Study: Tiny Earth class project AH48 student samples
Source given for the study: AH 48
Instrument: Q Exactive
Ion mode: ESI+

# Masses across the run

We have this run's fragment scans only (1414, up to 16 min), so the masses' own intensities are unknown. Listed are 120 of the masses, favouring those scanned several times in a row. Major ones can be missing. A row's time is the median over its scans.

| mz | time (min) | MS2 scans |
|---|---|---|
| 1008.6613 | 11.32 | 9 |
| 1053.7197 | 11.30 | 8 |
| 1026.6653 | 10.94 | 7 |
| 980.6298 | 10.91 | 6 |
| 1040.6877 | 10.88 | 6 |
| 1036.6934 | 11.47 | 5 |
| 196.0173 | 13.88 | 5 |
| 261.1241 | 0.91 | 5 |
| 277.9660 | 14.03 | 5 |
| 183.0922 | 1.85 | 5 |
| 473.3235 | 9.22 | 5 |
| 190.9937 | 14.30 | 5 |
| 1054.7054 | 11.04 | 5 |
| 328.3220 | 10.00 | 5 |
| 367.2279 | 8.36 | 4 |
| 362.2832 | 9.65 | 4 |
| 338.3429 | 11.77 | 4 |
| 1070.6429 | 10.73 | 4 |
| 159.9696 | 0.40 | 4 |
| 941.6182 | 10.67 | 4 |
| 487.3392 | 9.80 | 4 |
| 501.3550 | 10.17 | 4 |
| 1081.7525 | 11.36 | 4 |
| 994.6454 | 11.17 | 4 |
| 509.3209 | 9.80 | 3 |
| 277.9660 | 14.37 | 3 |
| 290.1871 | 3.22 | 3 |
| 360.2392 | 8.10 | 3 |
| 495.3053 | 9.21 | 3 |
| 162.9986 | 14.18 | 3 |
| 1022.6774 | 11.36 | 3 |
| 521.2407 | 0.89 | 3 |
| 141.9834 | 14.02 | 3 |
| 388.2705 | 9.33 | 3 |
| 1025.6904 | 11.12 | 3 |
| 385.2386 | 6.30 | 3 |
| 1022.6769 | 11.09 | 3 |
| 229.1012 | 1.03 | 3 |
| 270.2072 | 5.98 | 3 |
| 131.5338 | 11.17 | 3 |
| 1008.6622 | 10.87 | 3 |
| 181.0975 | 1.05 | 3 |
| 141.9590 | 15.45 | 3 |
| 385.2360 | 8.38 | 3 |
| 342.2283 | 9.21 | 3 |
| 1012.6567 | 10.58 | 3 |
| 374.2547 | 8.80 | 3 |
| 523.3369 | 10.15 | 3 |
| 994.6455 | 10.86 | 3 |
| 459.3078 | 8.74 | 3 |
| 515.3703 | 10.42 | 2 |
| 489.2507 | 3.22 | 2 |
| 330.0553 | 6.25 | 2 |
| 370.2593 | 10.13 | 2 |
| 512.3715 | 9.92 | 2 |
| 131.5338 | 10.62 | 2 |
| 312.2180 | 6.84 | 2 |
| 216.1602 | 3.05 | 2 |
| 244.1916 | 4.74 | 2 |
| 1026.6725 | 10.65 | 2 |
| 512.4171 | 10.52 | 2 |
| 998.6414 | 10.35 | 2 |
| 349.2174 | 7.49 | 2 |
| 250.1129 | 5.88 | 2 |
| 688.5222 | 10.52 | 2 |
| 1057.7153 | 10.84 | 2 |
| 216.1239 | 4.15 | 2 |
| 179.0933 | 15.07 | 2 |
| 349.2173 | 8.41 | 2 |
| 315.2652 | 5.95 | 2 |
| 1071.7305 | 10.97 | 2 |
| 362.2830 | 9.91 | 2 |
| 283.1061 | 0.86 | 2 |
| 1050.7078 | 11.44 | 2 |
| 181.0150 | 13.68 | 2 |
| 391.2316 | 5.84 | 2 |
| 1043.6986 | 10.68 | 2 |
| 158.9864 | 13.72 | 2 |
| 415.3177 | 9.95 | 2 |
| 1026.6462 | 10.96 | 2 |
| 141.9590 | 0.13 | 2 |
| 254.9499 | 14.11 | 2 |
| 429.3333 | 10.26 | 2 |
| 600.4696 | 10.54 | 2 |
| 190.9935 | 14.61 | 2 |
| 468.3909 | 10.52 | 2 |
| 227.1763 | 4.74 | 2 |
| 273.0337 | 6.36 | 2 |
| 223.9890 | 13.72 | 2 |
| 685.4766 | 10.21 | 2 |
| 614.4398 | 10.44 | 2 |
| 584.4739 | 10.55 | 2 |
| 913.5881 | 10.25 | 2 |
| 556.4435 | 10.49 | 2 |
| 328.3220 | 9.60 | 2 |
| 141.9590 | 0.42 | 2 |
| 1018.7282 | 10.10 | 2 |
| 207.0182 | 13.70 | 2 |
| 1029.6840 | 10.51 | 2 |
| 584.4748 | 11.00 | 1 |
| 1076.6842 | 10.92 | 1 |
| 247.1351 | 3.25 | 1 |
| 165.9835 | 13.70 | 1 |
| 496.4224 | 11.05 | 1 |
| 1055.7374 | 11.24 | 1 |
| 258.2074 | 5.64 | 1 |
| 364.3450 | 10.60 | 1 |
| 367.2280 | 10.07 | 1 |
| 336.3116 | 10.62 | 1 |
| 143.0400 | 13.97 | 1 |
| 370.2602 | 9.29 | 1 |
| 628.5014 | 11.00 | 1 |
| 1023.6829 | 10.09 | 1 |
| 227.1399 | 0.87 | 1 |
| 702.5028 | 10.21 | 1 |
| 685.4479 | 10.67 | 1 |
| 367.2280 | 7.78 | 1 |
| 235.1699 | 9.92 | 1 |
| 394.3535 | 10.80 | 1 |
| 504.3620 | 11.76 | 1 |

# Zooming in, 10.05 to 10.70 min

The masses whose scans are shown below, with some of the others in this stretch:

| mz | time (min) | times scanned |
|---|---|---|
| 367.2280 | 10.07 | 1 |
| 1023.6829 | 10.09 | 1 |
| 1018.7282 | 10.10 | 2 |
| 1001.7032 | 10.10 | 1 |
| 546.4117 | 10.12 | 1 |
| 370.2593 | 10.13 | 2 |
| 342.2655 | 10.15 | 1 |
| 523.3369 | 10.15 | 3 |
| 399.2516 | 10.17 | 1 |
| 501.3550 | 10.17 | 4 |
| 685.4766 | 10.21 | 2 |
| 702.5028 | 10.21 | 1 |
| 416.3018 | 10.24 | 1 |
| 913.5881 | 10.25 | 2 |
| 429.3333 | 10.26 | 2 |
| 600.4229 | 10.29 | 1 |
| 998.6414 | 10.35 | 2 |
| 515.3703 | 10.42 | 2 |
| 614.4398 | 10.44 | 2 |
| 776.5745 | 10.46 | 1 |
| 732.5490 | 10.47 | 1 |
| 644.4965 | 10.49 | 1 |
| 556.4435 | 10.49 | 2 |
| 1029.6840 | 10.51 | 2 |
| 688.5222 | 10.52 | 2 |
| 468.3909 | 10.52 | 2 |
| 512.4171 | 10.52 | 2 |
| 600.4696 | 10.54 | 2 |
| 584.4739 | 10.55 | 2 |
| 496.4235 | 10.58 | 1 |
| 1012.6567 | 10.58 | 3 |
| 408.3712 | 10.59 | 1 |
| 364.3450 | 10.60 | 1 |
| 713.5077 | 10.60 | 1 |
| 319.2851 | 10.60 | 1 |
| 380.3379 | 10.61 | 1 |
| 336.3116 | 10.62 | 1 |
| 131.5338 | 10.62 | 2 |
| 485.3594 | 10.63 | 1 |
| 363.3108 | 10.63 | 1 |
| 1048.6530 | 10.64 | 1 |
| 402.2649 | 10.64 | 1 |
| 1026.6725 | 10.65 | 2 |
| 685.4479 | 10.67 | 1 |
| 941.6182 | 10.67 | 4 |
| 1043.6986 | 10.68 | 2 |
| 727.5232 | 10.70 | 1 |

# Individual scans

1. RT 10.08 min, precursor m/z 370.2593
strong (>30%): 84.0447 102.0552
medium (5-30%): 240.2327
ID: Composition C20H36NO5+; not identified further. Class: Carboxylic acids and derivatives.
Assigned peaks: 240.2327: C15H30NO+; 102.0552: C4H8NO2+; 84.0447: C4H6NO+

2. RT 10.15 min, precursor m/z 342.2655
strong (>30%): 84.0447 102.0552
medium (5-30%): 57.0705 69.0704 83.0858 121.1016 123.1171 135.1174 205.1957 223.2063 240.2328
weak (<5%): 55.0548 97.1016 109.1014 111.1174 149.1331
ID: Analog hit: 3-hydroxy-C12 homoserine lactone | CCCCCCCCCC(O)CC(=O)NC1CCOC1=O | [M+H]+ | delta +42.0470 | +C3H6. Likely C19H35NO4, observed as [M+H]+. The link is tentative.
Assigned peaks: 223.2063: C15H27O+; 205.1957: C15H25+; 149.1331: C11H17+; 135.1174: C10H15+; 123.1171: C9H15+; 121.1016: C9H13+; 111.1174: C8H15+; 109.1014: C8H13+; 102.0552: C4H8NO2+; 97.1016: C7H13+; 84.0447: C4H6NO+; 83.0858: C6H11+; 69.0704: C5H9+; 57.0705: C4H9+; 55.0548: C4H7+

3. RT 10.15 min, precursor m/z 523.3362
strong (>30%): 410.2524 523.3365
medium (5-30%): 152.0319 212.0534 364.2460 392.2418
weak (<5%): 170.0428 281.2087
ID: Ion C26H48N2NaO7+, likely [M+Na]+ of C26H48N2O7; structure open. Class: Carboxylic acids and derivatives.
Assigned peaks: 523.3365: C26H48N2NaO7+ (precursor); 410.2524: C20H37NNaO6+; 392.2418: C20H35NNaO5+; 364.2460: C19H35NNaO4+; 212.0534: C7H11NNaO5+; 170.0428: C5H9NNaO4+; 152.0319: C5H7NNaO3+

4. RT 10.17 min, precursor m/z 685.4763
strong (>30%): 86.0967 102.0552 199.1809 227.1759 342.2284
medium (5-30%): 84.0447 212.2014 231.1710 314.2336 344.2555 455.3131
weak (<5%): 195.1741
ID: Ion C35H65N4O9+, likely [M+H]+ of C35H64N4O9; structure open.
Assigned peaks: 455.3131: C24H43N2O6+; 344.2555: C17H34N3O4+; 342.2284: C18H32NO5+; 314.2336: C17H32NO4+; 231.1710: C11H23N2O3+; 227.1759: C12H23N2O2+; 212.2014: C13H26NO+; 199.1809: C11H23N2O+; 195.1741: C13H23O+; 102.0552: C4H8NO2+; 86.0967: C5H12N+; 84.0447: C4H6NO+

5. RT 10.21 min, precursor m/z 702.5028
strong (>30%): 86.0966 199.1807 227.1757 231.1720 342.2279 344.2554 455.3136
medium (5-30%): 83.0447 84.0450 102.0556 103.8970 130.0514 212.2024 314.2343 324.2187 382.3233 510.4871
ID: Appears at about the same time as scan 4, and together they fit one molecule, C35H64N4O9, as [M+H]+ there and [M+NH4]+ here. That would make the ion C35H68N5O9+.
Assigned peaks: 455.3136: C24H43N2O6+; 382.3233: C25H40N3+; 344.2554: C17H34N3O4+; 342.2279: C18H32NO5+; 227.1757: C12H23N2O2+; 212.2024: C13H26NO+; 199.1807: C11H23N2O+; 102.0556: C4H8NO2+; 86.0966: C5H12N+; 84.0450: C4H6NO+

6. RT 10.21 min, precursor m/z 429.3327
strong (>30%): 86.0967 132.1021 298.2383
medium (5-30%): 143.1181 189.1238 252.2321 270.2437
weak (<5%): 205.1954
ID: Ion C23H45N2O5+, likely [M+H]+ of C23H44N2O5; structure open. Class: Carboxylic acids and derivatives.
Assigned peaks: 298.2383: C17H32NO3+; 270.2437: C16H32NO2+; 252.2321: C16H30NO+; 205.1954: C15H25+; 189.1238: C8H17N2O3+; 143.1181: C7H15N2O+; 132.1021: C6H14NO2+; 86.0967: C5H12N+

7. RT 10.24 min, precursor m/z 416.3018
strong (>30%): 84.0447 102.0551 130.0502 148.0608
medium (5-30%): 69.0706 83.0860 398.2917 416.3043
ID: Ion C22H42NO6+, likely [M+H]+ of C22H41NO6; structure open. Class: Carboxylic acids and derivatives.
Ranked candidates for C22H41NO6 [M+H]+: 0.19 CCCCCCCCCCCCCCC(O)CC(=O)NC(CCC(=O)O)C(=O)O (in silico); 0.81 something else
Assigned peaks: 416.3043: C22H42NO6+ (precursor); 398.2917: C22H40NO5+ loss of H2O; 148.0608: C5H10NO4+; 130.0502: C5H8NO3+; 102.0551: C4H8NO2+; 84.0447: C4H6NO+; 83.0860: C6H11+; 69.0706: C5H9+

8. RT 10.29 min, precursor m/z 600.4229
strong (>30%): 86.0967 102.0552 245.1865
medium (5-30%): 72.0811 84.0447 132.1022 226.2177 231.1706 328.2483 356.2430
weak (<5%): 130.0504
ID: Ion C31H58N3O8+, likely [M+H]+ of C31H57N3O8; structure open.
Assigned peaks: 356.2430: C19H34NO5+; 328.2483: C18H34NO4+; 245.1865: C12H25N2O3+; 231.1706: C11H23N2O3+; 226.2177: C14H28NO+; 132.1022: C6H14NO2+; 130.0504: C5H8NO3+; 102.0552: C4H8NO2+; 86.0967: C5H12N+; 84.0447: C4H6NO+; 72.0811: C4H10N+

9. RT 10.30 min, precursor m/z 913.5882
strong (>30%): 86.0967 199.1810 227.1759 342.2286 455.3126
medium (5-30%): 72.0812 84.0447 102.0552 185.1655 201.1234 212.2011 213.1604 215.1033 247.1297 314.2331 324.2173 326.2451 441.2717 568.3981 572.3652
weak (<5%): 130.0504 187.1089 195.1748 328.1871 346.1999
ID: No annotation.

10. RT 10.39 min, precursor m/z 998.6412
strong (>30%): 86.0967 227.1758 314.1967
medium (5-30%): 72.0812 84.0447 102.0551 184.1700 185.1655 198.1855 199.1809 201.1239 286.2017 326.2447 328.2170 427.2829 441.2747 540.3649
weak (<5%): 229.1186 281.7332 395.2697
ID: Not annotated.

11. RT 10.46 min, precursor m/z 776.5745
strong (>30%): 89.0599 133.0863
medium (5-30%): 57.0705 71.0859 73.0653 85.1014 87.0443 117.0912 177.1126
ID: Ion C38H82NO14+, likely [M+NH4]+ of C38H78O14; structure open. Class: Organooxygen compounds.
Ranked candidates for C38H78O14 [M+NH4]+: 0.47 CCCCCCCCCCCCOCCOCCOCCOCCOCCOCCOCCOCCOCCOCCOCCOCCOCCO; 0.53 something else
Assigned peaks: 177.1126: C8H17O4+; 133.0863: C6H13O3+; 117.0912: C6H13O2+; 89.0599: C4H9O2+; 87.0443: C4H7O2+; 85.1014: C6H13+; 73.0653: C4H9O+; 71.0859: C5H11+; 57.0705: C4H9+

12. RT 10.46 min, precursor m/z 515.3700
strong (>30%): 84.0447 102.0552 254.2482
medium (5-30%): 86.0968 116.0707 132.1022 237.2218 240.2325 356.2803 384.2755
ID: Ion C27H51N2O7+, likely [M+H]+ of C27H50N2O7; structure open. Class: Carboxylic acids and derivatives.
Ranked candidates for C27H50N2O7 [M+H]+: 0.06 CCCCCCCCCCCCCC(O)CC(=O)NC(CCC(=O)O)C(=O)NC(CC(C)C)C(=O)O (in silico); 0.05 CCCCCCCCCCCCCC(O)CC(=O)NC(CCC(=O)O)C(=O)NC(C(=O)O)C(C)CC (in silico); 0.89 something else
Assigned peaks: 384.2755: C21H38NO5+; 356.2803: C20H38NO4+; 254.2482: C16H32NO+; 240.2325: C15H30NO+; 237.2218: C16H29O+; 132.1022: C6H14NO2+; 116.0707: C5H10NO2+; 102.0552: C4H8NO2+; 86.0968: C5H12N+; 84.0447: C4H6NO+

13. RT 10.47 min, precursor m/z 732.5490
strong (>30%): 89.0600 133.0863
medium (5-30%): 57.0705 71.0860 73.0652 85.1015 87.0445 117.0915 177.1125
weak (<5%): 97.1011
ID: Ion C36H78NO13+, likely [M+NH4]+ of C36H74O13; structure open. Class: Organooxygen compounds.
Ranked candidates for C36H74O13 [M+NH4]+: 0.46 CCCCCCCCCCCCOCCOCCOCCOCCOCCOCCOCCOCCOCCOCCOCCOCCO; 0.54 something else
Assigned peaks: 177.1125: C8H17O4+; 133.0863: C6H13O3+; 117.0915: C6H13O2+; 97.1011: C7H13+; 89.0600: C4H9O2+; 87.0445: C4H7O2+; 85.1015: C6H13+; 73.0652: C4H9O+; 71.0860: C5H11+; 57.0705: C4H9+

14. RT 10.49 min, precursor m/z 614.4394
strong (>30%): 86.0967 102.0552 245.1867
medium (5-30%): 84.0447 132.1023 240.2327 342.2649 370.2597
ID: Ion C32H60N3O8+, likely [M+H]+ of C32H59N3O8; structure open.
Assigned peaks: 370.2597: C20H36NO5+; 342.2649: C19H36NO4+; 245.1867: C12H25N2O3+; 240.2327: C15H30NO+; 132.1023: C6H14NO2+; 102.0552: C4H8NO2+; 86.0967: C5H12N+; 84.0447: C4H6NO+

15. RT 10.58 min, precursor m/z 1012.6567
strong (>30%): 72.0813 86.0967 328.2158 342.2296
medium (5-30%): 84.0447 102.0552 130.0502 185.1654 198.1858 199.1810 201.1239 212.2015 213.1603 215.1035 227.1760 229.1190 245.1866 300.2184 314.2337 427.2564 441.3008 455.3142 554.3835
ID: Ion C50H90N7O14+, likely [M+H]+ of C50H89N7O14; structure open.
Ranked candidates for C50H89N7O14 [M+H]+: 0.19 CCCCCCCCCC(O)CC(=O)NC(CCC(=O)O)C(=O)NC(CC(C)C)C(=O)NC(CC(C)C)C(=O)NC(C(=O)NC(CC(=O)O)C(=O)NC(CC(C)C)C(=O)NC(CC(C)C)C(=O)O)C(C)C (in silico); 0.81 something else
Assigned peaks: 328.2158: C20H28N2O2+•; 245.1866: C12H25N2O3+; 229.1190: C10H17N2O4+; 227.1760: C12H23N2O2+; 215.1035: C9H15N2O4+; 213.1603: C11H21N2O2+; 212.2015: C13H26NO+; 201.1239: C9H17N2O3+; 199.1810: C11H23N2O+; 198.1858: C12H24NO+; 185.1654: C10H21N2O+; 130.0502: C5H8NO3+; 102.0552: C4H8NO2+; 86.0967: C5H12N+; 84.0447: C4H6NO+; 72.0813: C4H10N+

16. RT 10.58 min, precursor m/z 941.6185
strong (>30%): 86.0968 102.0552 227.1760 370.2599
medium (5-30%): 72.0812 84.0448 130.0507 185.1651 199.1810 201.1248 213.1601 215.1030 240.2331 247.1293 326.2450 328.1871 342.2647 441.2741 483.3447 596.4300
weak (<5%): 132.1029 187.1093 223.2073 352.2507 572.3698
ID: Ion C47H85N6O13+, likely [M+H]+ of C47H84N6O13; structure open.
Assigned peaks: 572.3698: C32H50N3O6+; 352.2507: C21H30N5+; 342.2647: C19H36NO4+; 328.1871: C15H26N3O5+; 326.2450: C17H32N3O3+; 247.1293: C10H19N2O5+; 240.2331: C15H30NO+; 227.1760: C12H23N2O2+; 215.1030: C9H15N2O4+; 213.1601: C11H21N2O2+; 201.1248: C9H17N2O3+; 199.1810: C11H23N2O+; 185.1651: C10H21N2O+; 132.1029: C6H14NO2+; 130.0507: C5H8NO3+; 102.0552: C4H8NO2+; 86.0968: C5H12N+; 84.0448: C4H6NO+; 72.0812: C4H10N+

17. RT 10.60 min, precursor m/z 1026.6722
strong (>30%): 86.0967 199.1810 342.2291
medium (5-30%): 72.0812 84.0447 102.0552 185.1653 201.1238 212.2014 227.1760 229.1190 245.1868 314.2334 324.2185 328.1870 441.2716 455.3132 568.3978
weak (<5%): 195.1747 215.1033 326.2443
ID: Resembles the [M+H]+ spectrum of Surfactin A (CC(C)CCCCCCCC1CC(=O)NC(CCC(=O)O)C(=O)NC(CC(C)C)C(=O)NC(CC(C)C)C(=O)NC(C(C)C)C(=O)NC(CC(=O)O)C(=O)NC(CC(C)C)C(=O)NC(CC(C)C)C(=O)O1, m/z 1008.6591); the precursor differs by +H2O. Ion formula C51H92N7O14+. The link is tentative.
Assigned peaks: 328.1870: C15H26N3O5+; 326.2443: C17H32N3O3+; 314.2334: C17H32NO4+; 245.1868: C12H25N2O3+; 229.1190: C10H17N2O4+; 227.1760: C12H23N2O2+; 215.1033: C9H15N2O4+; 212.2014: C13H26NO+; 201.1238: C9H17N2O3+; 199.1810: C11H23N2O+; 195.1747: C13H23O+; 185.1653: C10H21N2O+; 102.0552: C4H8NO2+; 86.0967: C5H12N+; 84.0447: C4H6NO+

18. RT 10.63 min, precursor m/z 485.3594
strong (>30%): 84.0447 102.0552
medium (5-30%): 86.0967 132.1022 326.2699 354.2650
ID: Ion C26H49N2O6+, likely [M+H]+ of C26H48N2O6; structure open. Class: Carboxylic acids and derivatives.
Assigned peaks: 354.2650: C20H36NO4+; 326.2699: C19H36NO3+; 132.1022: C6H14NO2+; 102.0552: C4H8NO2+; 86.0967: C5H12N+; 84.0447: C4H6NO+

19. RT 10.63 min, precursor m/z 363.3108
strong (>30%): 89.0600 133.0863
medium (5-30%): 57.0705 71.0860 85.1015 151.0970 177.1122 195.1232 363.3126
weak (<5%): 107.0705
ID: C20H42O5, seen as [M+H]+. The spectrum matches 3,6,9,12-Tetraoxatetracosan-1-ol, CCCCCCCCCCCCOCCOCCOCCOCCO (MSI level 2). Chain, branch and double-bond positions are not determined.
Assigned peaks: 363.3126: C20H43O5+ (precursor); 195.1232: C8H19O5+; 151.0970: C6H15O4+; 107.0705: C4H11O3+; 85.1015: C6H13+; 71.0860: C5H11+; 57.0705: C4H9+

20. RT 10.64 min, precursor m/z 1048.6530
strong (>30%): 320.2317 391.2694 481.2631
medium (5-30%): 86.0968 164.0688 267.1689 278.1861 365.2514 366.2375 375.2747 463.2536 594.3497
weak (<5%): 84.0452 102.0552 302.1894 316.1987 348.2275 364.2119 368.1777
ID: Ion C51H91N7NaO14+, likely [M+Na]+ of C51H91N7O14; structure open. Another ion of the same compound would help confirm this.
Assigned peaks: 365.2514: C14H33N6O5+; 348.2275: C17H31N3NaO3+; 320.2317: C16H31N3NaO2+; 316.1987: C13H26N5O4+; 302.1894: C20H25NNa+; 267.1689: C12H24N2NaO3+; 102.0552: C4H8NO2+; 86.0968: C5H12N+; 84.0452: C4H6NO+

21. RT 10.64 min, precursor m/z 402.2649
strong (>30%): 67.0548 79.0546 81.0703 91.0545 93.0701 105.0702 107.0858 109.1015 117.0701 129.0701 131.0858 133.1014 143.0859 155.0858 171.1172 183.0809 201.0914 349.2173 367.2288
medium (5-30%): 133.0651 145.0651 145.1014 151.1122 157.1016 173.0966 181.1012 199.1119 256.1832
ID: Composition C24H36NO4+; not identified further.
Assigned peaks: 367.2288: C24H31O3+ loss of H2O + NH3; 349.2173: C24H29O2+ loss of 2 H2O + NH3; 256.1832: C18H24O+•; 201.0914: C13H13O2+; 199.1119: C14H15O+; 183.0809: C13H11O+; 181.1012: C14H13+; 173.0966: C12H13O+; 171.1172: C13H15+; 157.1016: C12H13+; 155.0858: C12H11+; 151.1122: C10H15O+; 145.1014: C11H13+; 145.0651: C10H9O+; 143.0859: C11H11+; 133.1014: C10H13+; 133.0651: C9H9O+; 131.0858: C10H11+; 129.0701: C10H9+; 117.0701: C9H9+; 109.1015: C8H13+; 107.0858: C8H11+; 105.0702: C8H9+; 93.0701: C7H9+; 91.0545: C7H7+; 81.0703: C6H9+; 79.0546: C6H7+; 67.0548: C5H7+

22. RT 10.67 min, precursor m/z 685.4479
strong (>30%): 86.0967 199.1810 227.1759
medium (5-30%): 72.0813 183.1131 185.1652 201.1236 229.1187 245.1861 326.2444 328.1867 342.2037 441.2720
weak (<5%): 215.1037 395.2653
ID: Ion C33H61N6O9+, likely [M+H]+ of C33H60N6O9; structure open. Class: Carboxylic acids and derivatives.
Assigned peaks: 441.2720: C21H37N4O6+; 342.2037: C16H28N3O5+; 328.1867: C15H26N3O5+; 326.2444: C17H32N3O3+; 245.1861: C12H25N2O3+; 229.1187: C10H17N2O4+; 227.1759: C12H23N2O2+; 201.1236: C9H17N2O3+; 199.1810: C11H23N2O+; 185.1652: C10H21N2O+; 183.1131: C9H15N2O2+; 86.0967: C5H12N+; 72.0813: C4H10N+

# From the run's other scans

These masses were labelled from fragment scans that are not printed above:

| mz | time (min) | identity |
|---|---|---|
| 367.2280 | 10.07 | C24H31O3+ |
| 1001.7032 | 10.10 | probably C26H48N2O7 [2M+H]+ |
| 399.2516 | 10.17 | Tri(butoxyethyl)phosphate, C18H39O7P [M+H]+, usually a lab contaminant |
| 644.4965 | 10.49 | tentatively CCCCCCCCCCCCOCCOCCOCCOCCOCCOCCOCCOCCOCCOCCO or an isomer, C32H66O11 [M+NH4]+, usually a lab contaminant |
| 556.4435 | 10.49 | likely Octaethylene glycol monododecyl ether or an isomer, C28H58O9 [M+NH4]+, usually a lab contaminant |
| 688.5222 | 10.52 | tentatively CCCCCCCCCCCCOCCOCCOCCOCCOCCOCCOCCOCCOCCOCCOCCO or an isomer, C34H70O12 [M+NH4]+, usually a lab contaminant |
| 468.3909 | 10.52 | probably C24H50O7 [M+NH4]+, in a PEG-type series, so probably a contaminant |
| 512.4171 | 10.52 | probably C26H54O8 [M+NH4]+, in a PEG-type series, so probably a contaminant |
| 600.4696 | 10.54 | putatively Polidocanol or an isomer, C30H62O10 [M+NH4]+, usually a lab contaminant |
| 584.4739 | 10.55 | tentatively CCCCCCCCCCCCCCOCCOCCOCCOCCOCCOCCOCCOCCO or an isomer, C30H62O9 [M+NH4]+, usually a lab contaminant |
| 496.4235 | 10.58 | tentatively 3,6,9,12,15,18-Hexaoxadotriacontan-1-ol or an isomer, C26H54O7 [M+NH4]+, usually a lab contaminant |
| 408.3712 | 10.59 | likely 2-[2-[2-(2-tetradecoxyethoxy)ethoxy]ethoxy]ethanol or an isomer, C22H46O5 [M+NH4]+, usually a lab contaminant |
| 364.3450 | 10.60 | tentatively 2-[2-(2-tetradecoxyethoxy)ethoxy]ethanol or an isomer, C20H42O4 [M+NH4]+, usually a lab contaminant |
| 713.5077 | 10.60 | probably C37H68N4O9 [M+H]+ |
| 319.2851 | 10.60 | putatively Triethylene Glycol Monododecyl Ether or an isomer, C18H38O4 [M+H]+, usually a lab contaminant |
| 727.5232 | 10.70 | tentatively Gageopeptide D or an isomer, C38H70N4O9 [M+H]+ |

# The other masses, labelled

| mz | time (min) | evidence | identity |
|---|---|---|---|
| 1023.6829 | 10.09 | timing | probably [2M+Na]+ of the molecule that gives 523.3369 (C26H48N2O7) |
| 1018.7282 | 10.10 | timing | probably [2M+NH4]+ of the molecule that gives 1001.7032 (C26H48N2O7) |
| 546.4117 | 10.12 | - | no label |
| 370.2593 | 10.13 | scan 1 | C20H36NO5+ |
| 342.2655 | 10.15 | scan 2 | probably C19H35NO4 [M+H]+ |
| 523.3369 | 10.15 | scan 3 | probably C26H48N2O7 [M+Na]+ |
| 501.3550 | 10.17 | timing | probably [M+H]+ of the molecule that gives 523.3369 (C26H48N2O7) |
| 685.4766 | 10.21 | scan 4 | probably C35H64N4O9 [M+H]+ |
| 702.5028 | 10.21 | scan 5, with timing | probably [M+NH4]+ of the molecule that gives 685.4766 (C35H64N4O9) |
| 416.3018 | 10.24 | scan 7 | probably C22H41NO6 [M+H]+ |
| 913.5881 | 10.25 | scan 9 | no label |
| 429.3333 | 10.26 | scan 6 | probably C23H44N2O5 [M+H]+ |
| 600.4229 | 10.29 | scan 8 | probably C31H57N3O8 [M+H]+ |
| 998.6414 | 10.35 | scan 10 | no label |
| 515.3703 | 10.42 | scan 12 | probably C27H50N2O7 [M+H]+ |
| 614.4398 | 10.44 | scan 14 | probably C32H59N3O8 [M+H]+ |
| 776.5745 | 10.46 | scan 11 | probably C38H78O14 [M+NH4]+, in a PEG-type series, so probably a contaminant |
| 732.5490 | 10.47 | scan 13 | probably C36H74O13 [M+NH4]+, in a PEG-type series, so probably a contaminant |
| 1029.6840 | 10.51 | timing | probably [M+NH4]+ of the molecule that gives 1012.6567 (C50H89N7O14) |
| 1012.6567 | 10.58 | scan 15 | probably C50H89N7O14 [M+H]+ |
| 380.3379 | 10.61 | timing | probably [M+NH4]+ of the molecule that gives 363.3108 (putatively 3,6,9,12-Tetraoxatetracosan-1-ol or an isomer), usually a lab contaminant |
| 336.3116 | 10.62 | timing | probably [M+NH4]+ of the molecule that gives 319.2851 (putatively Triethylene Glycol Monododecyl Ether or an isomer), usually a lab contaminant |
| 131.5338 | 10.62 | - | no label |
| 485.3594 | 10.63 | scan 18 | probably C26H48N2O6 [M+H]+ |
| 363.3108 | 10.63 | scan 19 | putatively 3,6,9,12-Tetraoxatetracosan-1-ol or an isomer, C20H42O5 [M+H]+, usually a lab contaminant |
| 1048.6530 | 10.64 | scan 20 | probably C51H91N7O14 [M+Na]+ |
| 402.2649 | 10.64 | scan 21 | C24H36NO4+ |
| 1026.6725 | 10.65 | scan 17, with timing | probably [M+H]+ of the molecule that gives 1048.6530 (C51H91N7O14) |
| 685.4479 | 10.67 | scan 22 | probably C33H60N6O9 [M+H]+ |
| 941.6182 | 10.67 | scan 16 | probably C47H84N6O13 [M+H]+ |
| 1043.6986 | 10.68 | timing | probably [M+NH4]+ of the molecule that gives 1048.6530 (C51H91N7O14) |

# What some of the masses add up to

- At 10.10 min, 2 masses probably come from one molecule, C26H48N2O7: 1001.7032 [2M+H]+ and 1018.7282 [2M+NH4]+.
- At 10.15 min, 3 masses probably come from one molecule, C26H48N2O7: 523.3369 [M+Na]+, 501.3550 [M+H]+ and 1023.6829 [2M+Na]+.
- At 10.21 min, 2 masses probably come from one molecule, C35H64N4O9: 685.4766 [M+H]+ and 702.5028 [M+NH4]+.
- At 10.58 min, 2 masses probably come from one molecule, C50H89N7O14: 1012.6567 [M+H]+ and 1029.6840 [M+NH4]+.
- At 10.60 min, 2 masses probably come from one molecule, putatively Triethylene Glycol Monododecyl Ether or an isomer (C18H38O4), usually a lab contaminant: 319.2851 [M+H]+ and 336.3116 [M+NH4]+.
- At 10.63 min, 2 masses probably come from one molecule, putatively 3,6,9,12-Tetraoxatetracosan-1-ol or an isomer (C20H42O5), usually a lab contaminant: 363.3108 [M+H]+ and 380.3379 [M+NH4]+.
- At 10.64 min, 3 masses probably come from one molecule, C51H91N7O14: 1048.6530 [M+Na]+, 1026.6725 [M+H]+ and 1043.6986 [M+NH4]+.